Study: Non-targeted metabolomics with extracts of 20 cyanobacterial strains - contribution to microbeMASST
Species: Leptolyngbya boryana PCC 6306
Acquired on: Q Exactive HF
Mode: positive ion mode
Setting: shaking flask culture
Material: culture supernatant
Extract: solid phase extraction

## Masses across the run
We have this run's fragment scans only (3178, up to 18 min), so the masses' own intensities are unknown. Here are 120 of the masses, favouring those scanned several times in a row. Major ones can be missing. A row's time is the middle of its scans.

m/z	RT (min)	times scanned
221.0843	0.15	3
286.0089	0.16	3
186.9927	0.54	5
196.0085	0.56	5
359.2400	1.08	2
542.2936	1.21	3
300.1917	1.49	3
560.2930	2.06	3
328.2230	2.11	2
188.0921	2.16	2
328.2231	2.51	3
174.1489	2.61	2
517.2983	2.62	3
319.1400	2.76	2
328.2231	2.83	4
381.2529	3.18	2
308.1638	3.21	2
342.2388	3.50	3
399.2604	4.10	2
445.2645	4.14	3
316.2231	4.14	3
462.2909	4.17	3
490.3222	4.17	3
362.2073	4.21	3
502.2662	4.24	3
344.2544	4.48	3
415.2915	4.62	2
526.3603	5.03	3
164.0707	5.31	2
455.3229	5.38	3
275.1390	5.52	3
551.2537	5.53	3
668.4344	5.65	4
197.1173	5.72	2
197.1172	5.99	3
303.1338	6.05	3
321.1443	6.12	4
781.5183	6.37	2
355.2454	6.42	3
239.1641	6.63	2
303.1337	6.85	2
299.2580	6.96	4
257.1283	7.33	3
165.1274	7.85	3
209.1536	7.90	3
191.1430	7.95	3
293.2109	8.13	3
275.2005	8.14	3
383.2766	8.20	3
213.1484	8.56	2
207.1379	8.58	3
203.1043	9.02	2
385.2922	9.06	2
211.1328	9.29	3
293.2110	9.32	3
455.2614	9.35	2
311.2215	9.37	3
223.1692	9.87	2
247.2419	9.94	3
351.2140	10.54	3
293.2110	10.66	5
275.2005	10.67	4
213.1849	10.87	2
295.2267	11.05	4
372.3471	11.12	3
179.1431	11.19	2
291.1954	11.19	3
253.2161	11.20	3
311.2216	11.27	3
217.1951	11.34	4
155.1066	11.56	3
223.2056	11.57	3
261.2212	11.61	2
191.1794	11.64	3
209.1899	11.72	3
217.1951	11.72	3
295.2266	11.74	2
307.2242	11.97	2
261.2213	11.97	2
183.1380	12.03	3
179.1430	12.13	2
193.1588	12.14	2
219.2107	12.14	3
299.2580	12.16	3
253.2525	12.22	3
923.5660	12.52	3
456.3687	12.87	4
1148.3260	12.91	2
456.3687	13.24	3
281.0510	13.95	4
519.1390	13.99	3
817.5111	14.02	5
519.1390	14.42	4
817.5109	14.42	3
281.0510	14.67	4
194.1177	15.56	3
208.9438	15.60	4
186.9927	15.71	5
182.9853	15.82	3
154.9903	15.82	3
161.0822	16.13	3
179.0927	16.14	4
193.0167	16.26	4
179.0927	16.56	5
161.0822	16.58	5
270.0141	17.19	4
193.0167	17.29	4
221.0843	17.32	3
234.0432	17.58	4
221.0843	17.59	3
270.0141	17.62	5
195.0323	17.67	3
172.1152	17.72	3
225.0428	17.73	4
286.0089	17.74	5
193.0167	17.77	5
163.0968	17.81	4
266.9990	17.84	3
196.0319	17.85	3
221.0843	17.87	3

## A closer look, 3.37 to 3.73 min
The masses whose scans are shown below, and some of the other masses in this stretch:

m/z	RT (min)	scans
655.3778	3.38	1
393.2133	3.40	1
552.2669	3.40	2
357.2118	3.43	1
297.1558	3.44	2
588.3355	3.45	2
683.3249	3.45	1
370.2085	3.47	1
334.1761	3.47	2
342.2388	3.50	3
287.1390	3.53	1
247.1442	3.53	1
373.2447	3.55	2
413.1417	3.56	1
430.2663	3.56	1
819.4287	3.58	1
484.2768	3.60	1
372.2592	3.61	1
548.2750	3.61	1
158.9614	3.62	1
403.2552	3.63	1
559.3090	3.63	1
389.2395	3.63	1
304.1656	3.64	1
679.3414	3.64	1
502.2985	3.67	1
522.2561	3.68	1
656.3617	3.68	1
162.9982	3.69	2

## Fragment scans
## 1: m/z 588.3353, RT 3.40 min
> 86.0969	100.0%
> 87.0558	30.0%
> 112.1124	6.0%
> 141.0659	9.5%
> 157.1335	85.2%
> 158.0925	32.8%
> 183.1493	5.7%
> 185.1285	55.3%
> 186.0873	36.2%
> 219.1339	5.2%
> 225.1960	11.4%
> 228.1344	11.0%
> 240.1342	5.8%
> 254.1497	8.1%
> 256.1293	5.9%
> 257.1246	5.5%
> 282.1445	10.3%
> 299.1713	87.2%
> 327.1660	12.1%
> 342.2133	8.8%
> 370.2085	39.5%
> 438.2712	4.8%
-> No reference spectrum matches. No formula scored well. Fragments with one fitting formula: 158.0925 C6H12N3O2+, 157.1335 C8H17N2O+, 141.0659 C6H9N2O2+, 112.1124 C7H14N+, 87.0558 C3H7N2O+, 86.0969 C5H12N+. Commonly read as 86.0969 (leucine or isoleucine immonium), though other structures fit.

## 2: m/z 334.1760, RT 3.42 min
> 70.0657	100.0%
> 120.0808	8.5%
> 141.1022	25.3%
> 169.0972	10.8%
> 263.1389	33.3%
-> [M+H]+ of C17H23N3O4; probably Ala-Pro-Phe, CC(N)C(=O)N1CCCC1C(=O)NC(Cc1ccccc1)C(=O)O or a near isomer. Likely class: Polypeptides.
Assigned peaks:
  m/z 263.1389 C14H19N2O3+ (C3H5NO lost)
  m/z 169.0972 C8H13N2O2+
  m/z 141.1022 C7H13N2O+
  m/z 120.0808 C8H10N+
  m/z 70.0657 C4H8N+

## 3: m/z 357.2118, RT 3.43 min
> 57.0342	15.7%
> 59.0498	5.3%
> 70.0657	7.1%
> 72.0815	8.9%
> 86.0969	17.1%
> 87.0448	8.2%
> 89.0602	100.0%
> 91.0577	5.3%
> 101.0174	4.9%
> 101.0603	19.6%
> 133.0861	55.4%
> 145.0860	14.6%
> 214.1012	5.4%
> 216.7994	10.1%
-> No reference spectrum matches. No formula scored well. Fragments with one fitting formula: 145.0860 C7H13O3+, 133.0861 C6H13O3+, 101.0603 C5H9O2+, 89.0602 C4H9O2+, 87.0448 C4H7O2+, 86.0969 C5H12N+, 70.0657 C4H8N+. Commonly read as 133.0861 (polyethylene glycol unit), 89.0602 (polyethylene glycol unit), 86.0969 (leucine or isoleucine immonium), though other structures fit.

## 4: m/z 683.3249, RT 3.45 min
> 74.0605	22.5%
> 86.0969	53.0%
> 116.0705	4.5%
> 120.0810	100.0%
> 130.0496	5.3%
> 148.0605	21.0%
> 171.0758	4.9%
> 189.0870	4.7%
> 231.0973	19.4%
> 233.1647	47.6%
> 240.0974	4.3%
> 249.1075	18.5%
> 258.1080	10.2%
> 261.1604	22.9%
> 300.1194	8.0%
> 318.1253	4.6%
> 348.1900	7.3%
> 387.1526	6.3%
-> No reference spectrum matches. No formula scored well. Fragments with one fitting formula: 120.0810 C8H10N+, 86.0969 C5H12N+, 74.0605 C3H8NO+. Commonly read as 120.0810 (phenylalanine immonium), 86.0969 (leucine or isoleucine immonium), though other structures fit.

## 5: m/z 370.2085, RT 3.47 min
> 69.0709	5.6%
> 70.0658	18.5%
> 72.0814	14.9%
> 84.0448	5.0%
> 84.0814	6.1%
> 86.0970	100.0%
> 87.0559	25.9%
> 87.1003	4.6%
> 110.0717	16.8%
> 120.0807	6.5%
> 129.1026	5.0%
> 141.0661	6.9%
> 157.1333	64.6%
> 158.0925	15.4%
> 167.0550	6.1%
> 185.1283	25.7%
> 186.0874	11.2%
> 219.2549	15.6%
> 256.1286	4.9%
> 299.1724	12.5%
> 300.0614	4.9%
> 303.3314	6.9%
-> Ion formula probably C16H28N5O5+.
Assigned peaks:
  m/z 299.1724 C13H23N4O4+ (C3H5NO lost)
  m/z 186.0874 C7H12N3O3+
  m/z 185.1283 C9H17N2O2+
  m/z 158.0925 C6H12N3O2+
  m/z 157.1333 C8H17N2O+
  m/z 141.0661 C6H9N2O2+
  m/z 129.1026 C6H13N2O+
  m/z 120.0807 C8H10N+
  m/z 110.0717 C5H8N3+
  m/z 87.0559 C3H7N2O+
  m/z 86.0970 C5H12N+
  m/z 84.0814 C5H10N+
  m/z 84.0448 C4H6NO+
  m/z 72.0814 C4H10N+
  m/z 70.0658 C4H8N+
  m/z 69.0709 C5H9+

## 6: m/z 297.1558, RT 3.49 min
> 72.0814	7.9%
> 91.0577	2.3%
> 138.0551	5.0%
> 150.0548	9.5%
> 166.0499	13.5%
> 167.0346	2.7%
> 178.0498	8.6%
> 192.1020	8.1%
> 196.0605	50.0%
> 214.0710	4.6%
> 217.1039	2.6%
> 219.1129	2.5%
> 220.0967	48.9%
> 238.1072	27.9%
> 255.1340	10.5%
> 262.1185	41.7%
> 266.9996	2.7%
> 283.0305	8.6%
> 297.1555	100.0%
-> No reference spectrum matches. Ranked ion formulas (unconfirmed): C13H21N4O4+ 0.79. The first would be C13H20N4O4 as [M+H]+. If C13H21N4O4+: fragments: 262.1185 C13H16N3O3+, 255.1340 C12H19N2O4+, 238.1072 C12H16NO4+, 220.0967 C12H14NO3+, 219.1129 C12H15N2O2+, 196.0605 C9H10NO4+, 192.1020 C11H14NO2+, 178.0498 C9H8NO3+, 167.0346 C8H7O4+, 166.0499 C8H8NO3+, 150.0548 C8H8NO2+, 138.0551 C7H8NO2+, 72.0814 C4H10N+. Mass differences fit H2O + NH3 to 262.1185.

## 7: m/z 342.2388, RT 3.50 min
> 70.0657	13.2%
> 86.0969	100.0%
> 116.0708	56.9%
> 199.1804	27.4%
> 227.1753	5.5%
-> [M+H]+ of C17H31N3O4; a weak lead is Ile-Ile-Pro, CCC(C)C(N)C(=O)NC(C(=O)N1CCCC1C(=O)O)C(C)CC or something close to it. Likely class: Carboxylic acids and derivatives.
Assigned peaks:
  m/z 227.1753 C12H23N2O2+
  m/z 199.1804 C11H23N2O+
  m/z 116.0708 C5H10NO2+
  m/z 86.0969 C5H12N+
  m/z 70.0657 C4H8N+
Chance of each structure for C17H31N3O4 [M+H]+:
  0.25 Ile-Ile-Pro, CCC(C)C(N)C(=O)NC(C(=O)N1CCCC1C(=O)O)C(C)CC
  0.08 Ile-Leu-Pro, CCC(C)C(N)C(=O)NC(CC(C)C)C(=O)N1CCCC1C(=O)O
  0.05 Leu-Ile-Pro, CCC(C)C(NC(=O)C(N)CC(C)C)C(=O)N1CCCC1C(=O)O
  0.05 Leu-Leu-Pro, CC(C)CC(N)C(=O)NC(CC(C)C)C(=O)N1CCCC1C(=O)O
  0.57 not listed

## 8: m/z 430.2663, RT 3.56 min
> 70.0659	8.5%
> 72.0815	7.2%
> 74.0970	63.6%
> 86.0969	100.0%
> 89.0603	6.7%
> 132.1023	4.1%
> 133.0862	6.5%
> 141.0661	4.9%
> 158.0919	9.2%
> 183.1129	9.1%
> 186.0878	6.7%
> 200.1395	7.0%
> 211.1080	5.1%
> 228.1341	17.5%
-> Ion formula probably C19H36N5O6+. Another ion of the same compound would help confirm this.
Assigned peaks:
  m/z 228.1341 C10H18N3O3+
  m/z 211.1080 C10H15N2O3+
  m/z 200.1395 C9H18N3O2+
  m/z 186.0878 C7H12N3O3+
  m/z 183.1129 C9H15N2O2+
  m/z 158.0919 C6H12N3O2+
  m/z 141.0661 C6H9N2O2+
  m/z 133.0862 C6H13O3+
  m/z 132.1023 C6H14NO2+
  m/z 89.0603 C4H9O2+
  m/z 86.0969 C5H12N+
  m/z 74.0970 C4H12N+
  m/z 72.0815 C4H10N+
  m/z 70.0659 C4H8N+

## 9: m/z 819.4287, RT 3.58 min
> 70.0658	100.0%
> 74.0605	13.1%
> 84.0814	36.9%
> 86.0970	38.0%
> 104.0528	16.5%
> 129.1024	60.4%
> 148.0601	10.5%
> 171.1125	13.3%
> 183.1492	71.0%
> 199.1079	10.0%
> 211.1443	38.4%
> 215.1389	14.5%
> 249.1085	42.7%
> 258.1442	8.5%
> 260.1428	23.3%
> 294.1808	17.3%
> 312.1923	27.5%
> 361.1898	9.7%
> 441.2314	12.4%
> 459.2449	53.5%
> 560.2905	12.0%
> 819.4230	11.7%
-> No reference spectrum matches. No formula scored well. Fragments with one fitting formula: 129.1024 C6H13N2O+, 86.0970 C5H12N+, 84.0814 C5H10N+, 74.0605 C3H8NO+, 70.0658 C4H8N+. Commonly read as 86.0970 (leucine or isoleucine immonium), 84.0814 (lysine or pipecolate immonium), 70.0658 (proline immonium), though other structures fit.

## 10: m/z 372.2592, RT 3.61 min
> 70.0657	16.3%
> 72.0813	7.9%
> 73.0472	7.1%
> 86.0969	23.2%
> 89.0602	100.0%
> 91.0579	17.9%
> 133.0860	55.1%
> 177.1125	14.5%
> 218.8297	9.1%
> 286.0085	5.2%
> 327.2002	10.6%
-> The ion is C16H38NO8+. Likely class: Organooxygen compounds.
Assigned peaks:
  m/z 177.1125 C8H17O4+
  m/z 133.0860 C6H13O3+
  m/z 89.0602 C4H9O2+

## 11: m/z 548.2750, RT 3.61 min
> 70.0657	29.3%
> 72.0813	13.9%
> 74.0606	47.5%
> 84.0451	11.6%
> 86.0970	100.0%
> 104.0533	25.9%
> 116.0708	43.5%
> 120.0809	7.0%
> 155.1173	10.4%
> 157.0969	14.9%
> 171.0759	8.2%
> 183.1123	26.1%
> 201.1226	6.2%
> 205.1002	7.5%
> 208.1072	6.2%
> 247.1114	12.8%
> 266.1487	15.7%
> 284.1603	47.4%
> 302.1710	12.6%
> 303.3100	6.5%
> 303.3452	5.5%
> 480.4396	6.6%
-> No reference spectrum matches. No formula scored well. Fragments with one fitting formula: 120.0809 C8H10N+, 116.0708 C5H10NO2+, 86.0970 C5H12N+, 84.0451 C4H6NO+, 74.0606 C3H8NO+, 72.0813 C4H10N+, 70.0657 C4H8N+. Commonly read as 86.0970 (leucine or isoleucine immonium), 70.0657 (proline immonium), though other structures fit.

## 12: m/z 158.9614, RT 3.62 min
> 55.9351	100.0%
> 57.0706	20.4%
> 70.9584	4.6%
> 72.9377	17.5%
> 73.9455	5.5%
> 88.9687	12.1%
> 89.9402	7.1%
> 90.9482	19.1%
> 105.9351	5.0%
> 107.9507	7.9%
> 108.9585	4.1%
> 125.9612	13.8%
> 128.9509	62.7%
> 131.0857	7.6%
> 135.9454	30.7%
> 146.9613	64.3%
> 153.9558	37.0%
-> Likely salt cluster ion.

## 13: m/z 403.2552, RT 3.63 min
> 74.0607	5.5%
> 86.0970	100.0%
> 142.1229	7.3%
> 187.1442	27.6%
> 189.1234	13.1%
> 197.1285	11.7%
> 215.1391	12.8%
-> Likely formula C18H34N4O6 ([M+H]+, ion C18H35N4O6+). Likely class: Polypeptides.
Assigned peaks:
  m/z 215.1391 C10H19N2O3+
  m/z 197.1285 C10H17N2O2+
  m/z 189.1234 C8H17N2O3+
  m/z 187.1442 C9H19N2O2+
  m/z 142.1229 C8H16NO+
  m/z 86.0970 C5H12N+
  m/z 74.0607 C3H8NO+

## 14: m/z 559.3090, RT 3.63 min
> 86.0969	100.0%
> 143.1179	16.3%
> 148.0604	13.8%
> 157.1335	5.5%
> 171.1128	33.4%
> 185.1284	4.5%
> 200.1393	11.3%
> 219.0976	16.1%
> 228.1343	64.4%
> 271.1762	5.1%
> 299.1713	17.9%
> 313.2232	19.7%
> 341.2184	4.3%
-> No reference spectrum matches. No formula scored well. Fragments with one fitting formula: 143.1179 C7H15N2O+, 86.0969 C5H12N+. Commonly read as 86.0969 (leucine or isoleucine immonium), though other structures fit.

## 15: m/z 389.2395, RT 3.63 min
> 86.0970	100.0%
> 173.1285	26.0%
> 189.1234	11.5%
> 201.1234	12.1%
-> Likely formula C17H32N4O6 ([M+H]+, ion C17H33N4O6+). Likely class: Polypeptides.
Assigned peaks:
  m/z 201.1234 C9H17N2O3+
  m/z 189.1234 C8H17N2O3+
  m/z 173.1285 C8H17N2O2+
  m/z 86.0970 C5H12N+
Chance of each structure for C17H32N4O6 [M+H]+:
  0.12 CC(C)CC(NC(=O)C(N)CO)C(=O)NC(CC(C)C)C(=O)NCC(=O)O (in silico)
  0.03 CCC(C)C(NC(=O)C(N)CO)C(=O)NC(CC(C)C)C(=O)NCC(=O)O (in silico)
  0.85 not listed

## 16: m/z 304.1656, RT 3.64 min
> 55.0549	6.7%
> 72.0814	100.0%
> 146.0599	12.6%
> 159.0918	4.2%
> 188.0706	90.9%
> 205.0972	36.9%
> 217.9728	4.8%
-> Level 2: Val-trp | C16H21N3O3 | [M+H]+ | CC(C)C(N)C(=O)NC(Cc1c[nH]c2ccccc12)C(=O)O. Belongs to Organic acids and derivatives > Carboxylic acids and derivatives.
Assigned peaks:
  m/z 205.0972 C11H13N2O2+ from *NC(Cc1c[nH]c2ccccc12)C(=O)O
  m/z 188.0706 C11H10NO2+ from *C(Cc1c[nH]c2ccccc12)C(=O)O
  m/z 159.0918 C10H11N2+ tryptophan immonium
  m/z 146.0599 C9H8NO+
  m/z 72.0814 C4H10N+ valine immonium
  m/z 55.0549 C4H7+

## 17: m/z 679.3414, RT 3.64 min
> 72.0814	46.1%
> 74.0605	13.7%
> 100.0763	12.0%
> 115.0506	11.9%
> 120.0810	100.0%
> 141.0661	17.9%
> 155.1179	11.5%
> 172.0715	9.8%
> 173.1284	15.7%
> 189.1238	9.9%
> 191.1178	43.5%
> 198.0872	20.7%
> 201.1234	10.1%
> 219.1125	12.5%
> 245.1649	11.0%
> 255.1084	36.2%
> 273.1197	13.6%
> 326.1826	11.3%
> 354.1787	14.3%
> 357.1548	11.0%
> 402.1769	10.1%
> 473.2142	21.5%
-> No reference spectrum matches. No formula scored well. Fragments with one fitting formula: 155.1179 C8H15N2O+, 141.0661 C6H9N2O2+, 120.0810 C8H10N+, 115.0506 C4H7N2O2+, 100.0763 C5H10NO+, 74.0605 C3H8NO+, 72.0814 C4H10N+. Commonly read as 120.0810 (phenylalanine immonium), though other structures fit.

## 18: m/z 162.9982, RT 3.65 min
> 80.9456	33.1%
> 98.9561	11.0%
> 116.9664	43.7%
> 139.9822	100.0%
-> Likely inorganic or metal-containing ion.

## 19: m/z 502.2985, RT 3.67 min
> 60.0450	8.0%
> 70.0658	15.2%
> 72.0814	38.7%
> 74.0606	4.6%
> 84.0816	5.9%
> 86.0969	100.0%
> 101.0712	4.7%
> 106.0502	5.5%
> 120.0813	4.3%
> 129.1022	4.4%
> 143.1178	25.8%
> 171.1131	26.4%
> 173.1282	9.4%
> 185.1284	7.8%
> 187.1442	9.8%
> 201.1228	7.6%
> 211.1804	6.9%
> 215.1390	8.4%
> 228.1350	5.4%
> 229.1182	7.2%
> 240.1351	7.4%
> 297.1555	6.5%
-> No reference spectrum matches. No formula scored well. Fragments with one fitting formula: 171.1131 C8H15N2O2+, 106.0502 C3H8NO3+, 86.0969 C5H12N+, 72.0814 C4H10N+, 70.0658 C4H8N+, 60.0450 C2H6NO+. Commonly read as 86.0969 (leucine or isoleucine immonium), 70.0658 (proline immonium), though other structures fit.

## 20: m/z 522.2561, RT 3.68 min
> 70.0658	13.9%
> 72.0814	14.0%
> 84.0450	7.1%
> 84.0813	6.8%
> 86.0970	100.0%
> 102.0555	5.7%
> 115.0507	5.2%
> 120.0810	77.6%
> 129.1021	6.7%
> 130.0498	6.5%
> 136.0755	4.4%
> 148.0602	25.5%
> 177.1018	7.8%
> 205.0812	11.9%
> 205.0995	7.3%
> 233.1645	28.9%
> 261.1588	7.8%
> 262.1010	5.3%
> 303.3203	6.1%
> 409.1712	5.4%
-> Ion formula probably C24H36N5O8+.
Assigned peaks:
  m/z 148.0602 C5H10NO4+
  m/z 136.0755 C8H10NO+
  m/z 130.0498 C5H8NO3+
  m/z 129.1021 C6H13N2O+
  m/z 120.0810 C8H10N+
  m/z 115.0507 C4H7N2O2+
  m/z 102.0555 C4H8NO2+
  m/z 86.0970 C5H12N+
  m/z 84.0813 C5H10N+
  m/z 84.0450 C4H6NO+
  m/z 72.0814 C4H10N+
  m/z 70.0658 C4H8N+

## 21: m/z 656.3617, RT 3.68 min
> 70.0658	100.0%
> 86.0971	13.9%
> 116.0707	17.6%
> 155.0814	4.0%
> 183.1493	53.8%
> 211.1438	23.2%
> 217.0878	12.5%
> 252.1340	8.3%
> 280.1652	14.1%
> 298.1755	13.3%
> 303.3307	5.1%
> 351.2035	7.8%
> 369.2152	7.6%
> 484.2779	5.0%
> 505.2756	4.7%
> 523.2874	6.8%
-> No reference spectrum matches. No formula scored well. Fragments with one fitting formula: 116.0707 C5H10NO2+, 86.0971 C5H12N+, 70.0658 C4H8N+. Commonly read as 70.0658 (proline immonium), though other structures fit.

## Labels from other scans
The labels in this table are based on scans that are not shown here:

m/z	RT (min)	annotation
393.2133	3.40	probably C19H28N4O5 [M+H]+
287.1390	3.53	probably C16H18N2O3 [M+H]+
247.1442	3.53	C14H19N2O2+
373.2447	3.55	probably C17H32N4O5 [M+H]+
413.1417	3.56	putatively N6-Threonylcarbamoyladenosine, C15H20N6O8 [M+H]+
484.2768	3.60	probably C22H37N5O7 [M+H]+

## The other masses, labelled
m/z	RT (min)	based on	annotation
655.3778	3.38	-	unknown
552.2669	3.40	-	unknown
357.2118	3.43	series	probably an ethoxylated polymer, one of a series 44.026 Da apart in neutral mass
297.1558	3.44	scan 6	unknown
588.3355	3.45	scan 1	unknown
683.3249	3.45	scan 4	unknown
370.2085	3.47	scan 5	tentatively C16H28N5O5+
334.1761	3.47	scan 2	likely Ala-Pro-Phe or an isomer, C17H23N3O4 [M+H]+
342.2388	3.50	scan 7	tentatively Ile-Ile-Pro or an isomer, C17H31N3O4 [M+H]+
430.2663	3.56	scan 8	tentatively C19H36N5O6+
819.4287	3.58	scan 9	unknown
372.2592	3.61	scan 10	C16H38NO8+
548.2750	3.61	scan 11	unknown
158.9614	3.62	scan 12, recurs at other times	probably a salt cluster ion (perhaps background, or a peak's tail)
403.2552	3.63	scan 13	probably C18H34N4O6 [M+H]+
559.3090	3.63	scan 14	unknown
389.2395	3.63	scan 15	probably C17H32N4O6 [M+H]+
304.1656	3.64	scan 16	putatively Val-trp, C16H21N3O3 [M+H]+
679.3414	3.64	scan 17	unknown
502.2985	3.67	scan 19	unknown
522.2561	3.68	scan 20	tentatively C24H36N5O8+
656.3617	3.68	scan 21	unknown
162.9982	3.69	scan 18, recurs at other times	probably an inorganic or metal-containing ion (perhaps background, or a peak's tail)